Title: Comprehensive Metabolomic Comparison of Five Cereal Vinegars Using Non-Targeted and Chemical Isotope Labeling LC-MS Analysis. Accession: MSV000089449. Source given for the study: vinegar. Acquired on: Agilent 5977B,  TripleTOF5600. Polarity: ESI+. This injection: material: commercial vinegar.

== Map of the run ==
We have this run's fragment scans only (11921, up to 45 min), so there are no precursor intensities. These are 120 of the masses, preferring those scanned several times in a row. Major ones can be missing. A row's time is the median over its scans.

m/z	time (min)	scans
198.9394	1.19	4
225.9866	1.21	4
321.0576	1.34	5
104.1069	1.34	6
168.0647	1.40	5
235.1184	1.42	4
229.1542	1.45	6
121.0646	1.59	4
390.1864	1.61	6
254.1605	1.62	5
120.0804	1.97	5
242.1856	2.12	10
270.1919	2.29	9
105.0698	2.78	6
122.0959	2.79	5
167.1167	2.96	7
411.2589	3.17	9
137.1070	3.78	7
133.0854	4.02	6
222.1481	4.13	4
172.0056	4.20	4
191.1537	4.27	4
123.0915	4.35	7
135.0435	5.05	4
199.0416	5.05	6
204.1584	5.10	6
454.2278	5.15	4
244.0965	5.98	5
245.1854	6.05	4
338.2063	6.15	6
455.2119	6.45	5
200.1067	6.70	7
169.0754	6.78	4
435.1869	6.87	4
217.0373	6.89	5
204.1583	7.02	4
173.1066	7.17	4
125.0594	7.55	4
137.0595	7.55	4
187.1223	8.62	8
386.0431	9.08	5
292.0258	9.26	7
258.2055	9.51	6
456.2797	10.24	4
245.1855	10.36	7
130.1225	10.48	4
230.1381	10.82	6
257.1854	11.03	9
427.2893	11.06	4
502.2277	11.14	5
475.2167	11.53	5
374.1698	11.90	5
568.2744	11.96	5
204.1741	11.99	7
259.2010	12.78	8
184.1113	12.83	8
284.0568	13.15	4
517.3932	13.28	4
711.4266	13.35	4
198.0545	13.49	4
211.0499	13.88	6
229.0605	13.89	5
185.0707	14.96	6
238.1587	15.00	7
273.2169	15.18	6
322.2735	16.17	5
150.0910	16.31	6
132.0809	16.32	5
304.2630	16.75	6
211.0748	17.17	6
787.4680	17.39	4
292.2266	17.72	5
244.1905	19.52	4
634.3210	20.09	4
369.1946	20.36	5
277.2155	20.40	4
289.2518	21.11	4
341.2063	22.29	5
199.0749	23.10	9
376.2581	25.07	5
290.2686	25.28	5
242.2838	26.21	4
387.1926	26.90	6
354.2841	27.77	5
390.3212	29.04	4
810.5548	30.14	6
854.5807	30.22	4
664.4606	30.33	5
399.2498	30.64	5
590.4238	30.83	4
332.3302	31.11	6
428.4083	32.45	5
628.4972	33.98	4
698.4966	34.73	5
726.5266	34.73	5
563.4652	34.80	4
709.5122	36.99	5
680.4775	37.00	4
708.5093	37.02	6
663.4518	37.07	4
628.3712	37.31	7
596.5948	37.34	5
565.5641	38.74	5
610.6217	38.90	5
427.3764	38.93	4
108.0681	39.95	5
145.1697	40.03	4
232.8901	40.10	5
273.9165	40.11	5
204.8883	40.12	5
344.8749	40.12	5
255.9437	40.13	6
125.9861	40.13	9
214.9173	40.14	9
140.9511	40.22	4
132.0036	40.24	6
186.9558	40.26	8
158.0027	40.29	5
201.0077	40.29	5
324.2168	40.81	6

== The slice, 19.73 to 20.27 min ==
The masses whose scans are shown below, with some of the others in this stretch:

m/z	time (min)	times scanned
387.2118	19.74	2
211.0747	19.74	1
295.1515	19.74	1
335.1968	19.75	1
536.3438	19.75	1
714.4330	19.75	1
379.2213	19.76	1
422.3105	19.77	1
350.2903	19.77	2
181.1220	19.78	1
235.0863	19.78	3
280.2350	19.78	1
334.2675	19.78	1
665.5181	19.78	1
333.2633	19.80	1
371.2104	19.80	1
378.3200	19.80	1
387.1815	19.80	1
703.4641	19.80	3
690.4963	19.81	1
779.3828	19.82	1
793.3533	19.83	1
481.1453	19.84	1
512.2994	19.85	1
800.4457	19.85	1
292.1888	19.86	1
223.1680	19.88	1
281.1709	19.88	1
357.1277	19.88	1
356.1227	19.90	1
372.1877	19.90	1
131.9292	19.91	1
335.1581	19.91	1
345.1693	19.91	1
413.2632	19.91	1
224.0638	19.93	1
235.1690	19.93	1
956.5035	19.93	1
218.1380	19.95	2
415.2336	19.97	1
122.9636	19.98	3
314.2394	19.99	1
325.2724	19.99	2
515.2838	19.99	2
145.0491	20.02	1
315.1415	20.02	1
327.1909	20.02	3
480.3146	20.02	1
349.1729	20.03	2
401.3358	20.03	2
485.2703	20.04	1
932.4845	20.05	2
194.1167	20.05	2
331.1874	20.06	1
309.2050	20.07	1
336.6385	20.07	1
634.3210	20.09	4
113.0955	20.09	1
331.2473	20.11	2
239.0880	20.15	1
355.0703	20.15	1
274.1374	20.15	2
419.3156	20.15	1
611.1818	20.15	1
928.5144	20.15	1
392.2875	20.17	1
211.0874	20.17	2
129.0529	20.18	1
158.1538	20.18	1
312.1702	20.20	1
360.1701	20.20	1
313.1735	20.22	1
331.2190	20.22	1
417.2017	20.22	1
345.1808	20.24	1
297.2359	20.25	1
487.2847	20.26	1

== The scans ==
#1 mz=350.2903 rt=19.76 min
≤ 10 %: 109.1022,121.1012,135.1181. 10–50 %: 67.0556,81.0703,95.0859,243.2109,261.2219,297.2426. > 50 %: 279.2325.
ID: Likely formula C18H36O5 ([M+NH4]+, ion C18H40NO5+). Estimated probability 0.94. Likely class: Fatty Acyls.
Fragment ions:
  81.0703 = C6H9+
  95.0859 = C7H11+
  109.1022 = C8H13+
  121.1012 = C9H13+
  135.1181 = C10H15+
  261.2219 = C18H29O+
  279.2325 = C18H31O2+
  297.2426 = C18H33O3+ (loss of 2 H2O + NH3)
Chance of each structure for C18H36O5 [M+NH4]+:
  Isophloionolic acid, O=C(O)CCCCCCCC(O)C(O)CCCCCCCCO 0.19
  something else 0.81

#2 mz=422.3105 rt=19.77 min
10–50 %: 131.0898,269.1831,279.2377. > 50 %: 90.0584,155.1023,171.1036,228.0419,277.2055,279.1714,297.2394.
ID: No formula scored well. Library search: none.

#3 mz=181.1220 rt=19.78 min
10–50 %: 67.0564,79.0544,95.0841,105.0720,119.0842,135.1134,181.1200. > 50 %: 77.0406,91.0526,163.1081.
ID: The ion is C11H17O2+. This scan alone may not settle the call.

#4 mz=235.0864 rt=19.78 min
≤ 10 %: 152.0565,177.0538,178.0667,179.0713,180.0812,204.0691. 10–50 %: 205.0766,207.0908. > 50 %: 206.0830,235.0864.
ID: Likely formula C15H10N2O ([M+H]+, ion C15H11N2O+). Estimated probability 0.99.
Fragment ions:
  180.0812 = C13H10N+ (loss of C2HNO)
  205.0766 = C14H9N2+ (loss of CH2O)
  206.0830 = C14H10N2+•
  207.0908 = C14H11N2+ (loss of CO)
  235.0864 = precursor
Chance of each structure for C15H10N2O [M+H]+:
  1-(furan-3-yl)-9H-pyrido[3,4-b]indole, c1ccc2c(c1)[nH]c1c(-c3ccoc3)nccc12 0.08
  2,10-dihydropyrrolo[2,3-a]carbazole-3-carbaldehyde, O=CC1=c2ccc3c([nH]c4ccccc43)c2=NC1 0.04
  1-(furan-2-yl)-9H-pyrido[3,4-b]indole, c1coc(-c2nccc3c2[nH]c2ccccc23)c1 0.04
  something else 0.84

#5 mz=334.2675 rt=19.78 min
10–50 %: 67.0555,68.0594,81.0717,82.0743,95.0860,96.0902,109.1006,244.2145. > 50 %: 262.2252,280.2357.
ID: Mass differences fit 3 H2O to 280.2357. Low-mass fragments fit 95.0860 C7H11+. No formula scored well. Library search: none.

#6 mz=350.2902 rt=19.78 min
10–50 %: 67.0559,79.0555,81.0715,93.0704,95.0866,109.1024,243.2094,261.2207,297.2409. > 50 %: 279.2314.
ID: Likely formula C18H36O5 ([M+NH4]+, ion C18H40NO5+). Estimated probability 0.95. Likely class: Fatty Acyls.
Fragment ions:
  93.0704 = C7H9+
  95.0866 = C7H11+
  109.1024 = C8H13+
  261.2207 = C18H29O+
  279.2314 = C18H31O2+
  297.2409 = C18H33O3+ (loss of 2 H2O + NH3)
Chance of each structure for C18H36O5 [M+NH4]+:
  Isophloionolic acid, O=C(O)CCCCCCCC(O)C(O)CCCCCCCCO 0.19
  something else 0.81

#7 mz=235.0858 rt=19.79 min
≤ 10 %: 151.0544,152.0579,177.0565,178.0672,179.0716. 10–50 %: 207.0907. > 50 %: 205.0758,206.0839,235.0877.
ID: Likely formula C15H10N2O ([M+H]+, ion C15H11N2O+). Estimated probability 0.99.
Fragment ions:
  151.0544 = C12H7+ (loss of C3H4N2O)
  205.0758 = C14H9N2+ (loss of CH2O)
  206.0839 = C14H10N2+•
  207.0907 = C14H11N2+ (loss of CO)
  235.0877 = precursor
Chance of each structure for C15H10N2O [M+H]+:
  1-(furan-3-yl)-9H-pyrido[3,4-b]indole, c1ccc2c(c1)[nH]c1c(-c3ccoc3)nccc12 0.08
  2,10-dihydropyrrolo[2,3-a]carbazole-3-carbaldehyde, O=CC1=c2ccc3c([nH]c4ccccc43)c2=NC1 0.04
  1-(furan-2-yl)-9H-pyrido[3,4-b]indole, c1coc(-c2nccc3c2[nH]c2ccccc23)c1 0.04
  something else 0.84

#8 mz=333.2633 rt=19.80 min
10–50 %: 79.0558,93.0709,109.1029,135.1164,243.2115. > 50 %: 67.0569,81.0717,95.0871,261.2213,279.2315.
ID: The ion is C18H37O5+. This ion alone may not settle the call. Estimated probability 0.90.
Fragment ions:
  93.0709 = C7H9+
  135.1164 = C10H15+
  243.2115 = C18H27+
  261.2213 = C18H29O+
  279.2315 = C18H31O2+ (loss of 3 H2O)

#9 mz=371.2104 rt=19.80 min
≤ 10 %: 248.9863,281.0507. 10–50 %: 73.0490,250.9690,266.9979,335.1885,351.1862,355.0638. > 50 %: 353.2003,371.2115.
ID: Likely siloxane background ion. Estimated probability 0.95.

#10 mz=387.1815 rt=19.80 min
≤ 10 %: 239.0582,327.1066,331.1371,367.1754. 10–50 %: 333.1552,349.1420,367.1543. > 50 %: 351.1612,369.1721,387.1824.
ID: Ion C20H24FN4O3+; neutral C20H23FN4O3, RDBE 11; structure open.
Fragment ions:
  351.1612 = C20H20FN4O+ (loss of 2 H2O)
  367.1754 = C20H23N4O3+ (loss of HF)
  369.1721 = C20H22FN4O2+ (loss of H2O)
  387.1824 = precursor

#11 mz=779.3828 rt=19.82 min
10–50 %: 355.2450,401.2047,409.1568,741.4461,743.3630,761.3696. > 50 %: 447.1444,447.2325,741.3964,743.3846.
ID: Mass differences fit 2 H2O to 743.3630. No formula scored well. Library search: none.

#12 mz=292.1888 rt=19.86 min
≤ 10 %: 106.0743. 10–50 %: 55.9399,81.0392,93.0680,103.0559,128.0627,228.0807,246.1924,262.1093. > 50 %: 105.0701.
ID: Ion formula probably C17H26NO3+.

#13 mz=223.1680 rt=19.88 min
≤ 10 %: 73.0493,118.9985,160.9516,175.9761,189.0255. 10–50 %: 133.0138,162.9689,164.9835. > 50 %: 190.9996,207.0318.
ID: Ion formula probably C14H23O2+. The call may need more than this one scan. Some main peaks are unassigned, so the spectrum may be mixed.

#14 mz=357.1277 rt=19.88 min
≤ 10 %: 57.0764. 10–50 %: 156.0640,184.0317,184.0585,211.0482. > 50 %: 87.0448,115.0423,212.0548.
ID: Likely formula C18H17N3O5 ([M+H]+, ion C18H18N3O5+). What was isolated is the M+1 isotope of that ion. Estimated probability 0.84.

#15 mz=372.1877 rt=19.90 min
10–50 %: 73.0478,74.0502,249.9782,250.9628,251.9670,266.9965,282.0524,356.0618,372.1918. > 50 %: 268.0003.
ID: No formula scored well. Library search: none.

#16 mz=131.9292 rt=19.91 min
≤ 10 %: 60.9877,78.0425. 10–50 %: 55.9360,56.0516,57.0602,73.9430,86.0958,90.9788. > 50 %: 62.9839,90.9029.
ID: Likely inorganic or metal-containing ion. Estimated probability 0.80.

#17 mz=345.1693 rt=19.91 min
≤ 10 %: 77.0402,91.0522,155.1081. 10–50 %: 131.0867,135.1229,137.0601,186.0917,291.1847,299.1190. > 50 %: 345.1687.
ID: Low-mass fragments fit 131.0867 C10H11+. Ranked ion formulas (unconfirmed): C20H26ClN2O+ 0.09. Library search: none.

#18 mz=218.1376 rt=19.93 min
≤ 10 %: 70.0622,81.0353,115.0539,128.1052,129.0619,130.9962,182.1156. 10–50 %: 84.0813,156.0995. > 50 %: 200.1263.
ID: Ion formula probably C10H20NO4+. This ion alone may not settle the call.

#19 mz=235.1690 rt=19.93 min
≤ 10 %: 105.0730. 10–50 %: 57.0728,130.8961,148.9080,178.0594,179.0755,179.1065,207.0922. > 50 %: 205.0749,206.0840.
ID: Ion formula probably C15H23O2+. The call may need more than this one scan. Some main peaks are unassigned, so the spectrum may be mixed.

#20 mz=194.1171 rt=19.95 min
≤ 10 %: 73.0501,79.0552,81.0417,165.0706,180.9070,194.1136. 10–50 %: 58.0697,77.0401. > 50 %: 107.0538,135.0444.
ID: Ion formula probably C11H16NO2+. The call may need more than this one scan.

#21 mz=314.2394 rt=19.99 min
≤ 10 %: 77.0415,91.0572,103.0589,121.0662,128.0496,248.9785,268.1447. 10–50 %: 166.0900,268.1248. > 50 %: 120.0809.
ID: No formula scored well. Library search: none.

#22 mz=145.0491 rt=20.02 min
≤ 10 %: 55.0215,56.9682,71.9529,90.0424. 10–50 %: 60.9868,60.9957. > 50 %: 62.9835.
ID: The ion is C6H9O4+. Some main peaks are unassigned, so the spectrum may be mixed.

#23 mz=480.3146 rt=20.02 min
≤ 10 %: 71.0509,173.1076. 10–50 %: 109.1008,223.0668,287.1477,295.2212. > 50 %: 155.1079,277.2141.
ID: Likely formula C23H42O9 ([M+NH4]+, ion C23H46NO9+). Estimated probability 0.88.
Fragment ions:
  109.1008 = C8H13+
  155.1079 = C9H15O2+

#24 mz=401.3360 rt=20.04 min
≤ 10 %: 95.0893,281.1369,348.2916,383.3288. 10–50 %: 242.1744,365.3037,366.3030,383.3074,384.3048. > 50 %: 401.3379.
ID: The ion is C22H45N2O4+. This scan alone may not settle the call.

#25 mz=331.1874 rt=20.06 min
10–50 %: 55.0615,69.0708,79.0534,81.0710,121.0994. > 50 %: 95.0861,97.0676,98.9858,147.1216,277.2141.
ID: Low-mass fragments fit 95.0861 C7H11+, 81.0710 C6H9+, 69.0708 C5H9+. No formula scored well. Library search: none.

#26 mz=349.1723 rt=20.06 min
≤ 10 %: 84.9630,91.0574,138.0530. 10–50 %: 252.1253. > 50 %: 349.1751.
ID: Ion formula probably C16H26N2NaO5+.

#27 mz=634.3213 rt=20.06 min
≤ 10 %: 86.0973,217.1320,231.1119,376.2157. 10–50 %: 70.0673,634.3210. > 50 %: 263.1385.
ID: Ion formula probably C34H44N5O7+. Estimated probability 0.62.
Fragment ions:
  263.1385 = C14H19N2O3+
  376.2157 = C22H26N5O+
  634.3210 = precursor

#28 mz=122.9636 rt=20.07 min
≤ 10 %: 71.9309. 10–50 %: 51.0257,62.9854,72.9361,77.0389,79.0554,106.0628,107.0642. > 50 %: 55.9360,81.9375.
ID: Likely inorganic or metal-containing ion. Estimated probability 0.80.

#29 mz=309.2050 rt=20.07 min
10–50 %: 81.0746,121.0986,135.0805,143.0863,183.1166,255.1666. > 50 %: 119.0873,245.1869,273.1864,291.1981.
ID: Likely formula C18H28O4 ([M+H]+, ion C18H29O4+). Some main peaks are unassigned, so the spectrum may be mixed.

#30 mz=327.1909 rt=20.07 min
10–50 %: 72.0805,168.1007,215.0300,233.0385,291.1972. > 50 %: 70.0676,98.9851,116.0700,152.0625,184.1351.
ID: The ion is C16H27N2O5+. This scan alone may not settle the call. Some main peaks are unassigned, so the spectrum may be mixed.

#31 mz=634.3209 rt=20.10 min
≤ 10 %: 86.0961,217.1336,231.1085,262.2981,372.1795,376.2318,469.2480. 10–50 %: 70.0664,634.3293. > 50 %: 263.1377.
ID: Ion formula probably C34H44N5O7+. Estimated probability 0.62.
Fragment ions:
  231.1085 = C8H15N4O4+
  634.3293 = precursor

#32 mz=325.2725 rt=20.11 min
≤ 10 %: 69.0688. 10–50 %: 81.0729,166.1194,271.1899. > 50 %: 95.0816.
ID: Ion formula probably C20H37O3+. Some main peaks are unassigned, so the spectrum may be mixed.

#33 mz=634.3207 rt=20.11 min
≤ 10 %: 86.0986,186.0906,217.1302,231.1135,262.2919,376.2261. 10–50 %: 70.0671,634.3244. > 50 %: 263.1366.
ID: Ion formula probably C34H44N5O7+. Estimated probability 0.62.
Fragment ions:
  376.2261 = C25H30NO2+
  634.3244 = precursor

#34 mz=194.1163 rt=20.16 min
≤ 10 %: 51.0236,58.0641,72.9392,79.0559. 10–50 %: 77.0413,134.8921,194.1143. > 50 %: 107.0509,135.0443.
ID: Ion formula probably C11H16NO2+. The call may need more than this one scan.

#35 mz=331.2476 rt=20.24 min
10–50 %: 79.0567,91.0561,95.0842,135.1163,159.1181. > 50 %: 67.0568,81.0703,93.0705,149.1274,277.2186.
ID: Ion formula probably C18H35O5+. Some main peaks are unassigned, so the spectrum may be mixed.

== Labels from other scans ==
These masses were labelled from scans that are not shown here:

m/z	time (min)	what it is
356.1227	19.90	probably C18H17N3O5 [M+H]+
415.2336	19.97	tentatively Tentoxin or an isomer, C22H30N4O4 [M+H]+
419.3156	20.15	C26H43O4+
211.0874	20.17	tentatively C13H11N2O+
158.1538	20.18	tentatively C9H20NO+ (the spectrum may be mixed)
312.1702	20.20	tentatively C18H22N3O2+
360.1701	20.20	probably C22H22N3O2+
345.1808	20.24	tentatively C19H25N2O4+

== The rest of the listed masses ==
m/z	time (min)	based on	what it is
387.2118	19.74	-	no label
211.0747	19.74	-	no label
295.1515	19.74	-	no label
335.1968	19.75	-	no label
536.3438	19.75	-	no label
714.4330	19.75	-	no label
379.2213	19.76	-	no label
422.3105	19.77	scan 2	no label
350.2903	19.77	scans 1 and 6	probably C18H36O5 [M+NH4]+
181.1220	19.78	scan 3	probably C11H17O2+
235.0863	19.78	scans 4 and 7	probably C15H10N2O [M+H]+
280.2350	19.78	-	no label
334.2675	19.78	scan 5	no label
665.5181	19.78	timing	probably [2M+H]+ of the molecule that gives 350.2903 (C18H36O5)
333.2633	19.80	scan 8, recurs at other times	probably C18H37O5+ (perhaps background, or a peak's tail)
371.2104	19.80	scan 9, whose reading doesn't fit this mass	no label
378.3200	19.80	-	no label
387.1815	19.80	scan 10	C20H24FN4O3+
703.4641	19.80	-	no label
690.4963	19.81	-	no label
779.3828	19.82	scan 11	no label
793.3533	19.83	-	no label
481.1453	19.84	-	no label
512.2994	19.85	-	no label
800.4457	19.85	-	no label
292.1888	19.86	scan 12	tentatively C17H26NO3+
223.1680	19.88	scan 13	tentatively C14H23O2+ (the spectrum may be mixed)
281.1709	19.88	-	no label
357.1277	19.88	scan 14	perhaps an isotope peak of C18H18N3O5+
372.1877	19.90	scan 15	no label
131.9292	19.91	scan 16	probably an inorganic or metal-containing ion
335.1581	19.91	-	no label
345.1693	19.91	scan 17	no label
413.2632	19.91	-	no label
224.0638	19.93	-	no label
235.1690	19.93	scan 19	tentatively C15H23O2+ (the spectrum may be mixed)
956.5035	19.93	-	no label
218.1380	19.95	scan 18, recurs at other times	tentatively C10H20NO4+ (perhaps background, or a peak's tail)
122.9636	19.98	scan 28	probably an inorganic or metal-containing ion
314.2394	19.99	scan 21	no label
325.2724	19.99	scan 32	tentatively C20H37O3+ (the spectrum may be mixed)
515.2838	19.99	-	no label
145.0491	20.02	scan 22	probably C6H9O4+ (the spectrum may be mixed)
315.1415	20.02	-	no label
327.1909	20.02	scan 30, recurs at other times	probably C16H27N2O5+ (the spectrum may be mixed) (perhaps background, or a peak's tail)
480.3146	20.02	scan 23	probably C23H42O9 [M+NH4]+
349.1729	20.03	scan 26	tentatively C16H26N2NaO5+
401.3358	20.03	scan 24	probably C22H45N2O4+
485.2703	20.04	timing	probably [M+Na]+ of the molecule that gives 480.3146 (C23H42O9)
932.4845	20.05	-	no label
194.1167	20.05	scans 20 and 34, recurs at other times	tentatively C11H16NO2+ (perhaps background, or a peak's tail)
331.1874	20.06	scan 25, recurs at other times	no label (perhaps background, or a peak's tail)
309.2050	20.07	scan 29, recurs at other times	probably C18H28O4 [M+H]+ (the spectrum may be mixed) (perhaps background, or a peak's tail)
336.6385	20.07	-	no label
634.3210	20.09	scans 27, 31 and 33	tentatively C34H44N5O7+
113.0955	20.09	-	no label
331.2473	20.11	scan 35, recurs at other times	tentatively C18H35O5+ (the spectrum may be mixed) (perhaps background, or a peak's tail)
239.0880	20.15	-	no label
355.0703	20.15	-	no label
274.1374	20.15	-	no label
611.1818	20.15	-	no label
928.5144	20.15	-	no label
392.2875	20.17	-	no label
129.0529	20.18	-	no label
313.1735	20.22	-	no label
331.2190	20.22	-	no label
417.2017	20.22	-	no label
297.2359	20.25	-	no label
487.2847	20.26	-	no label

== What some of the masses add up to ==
- At 19.77 min, 2 masses probably come from one molecule, C18H36O5: 350.2903 [M+NH4]+ and 665.5181 [2M+H]+.
- At 20.02 min, 2 masses probably come from one molecule, C23H42O9: 480.3146 [M+NH4]+ and 485.2703 [M+Na]+.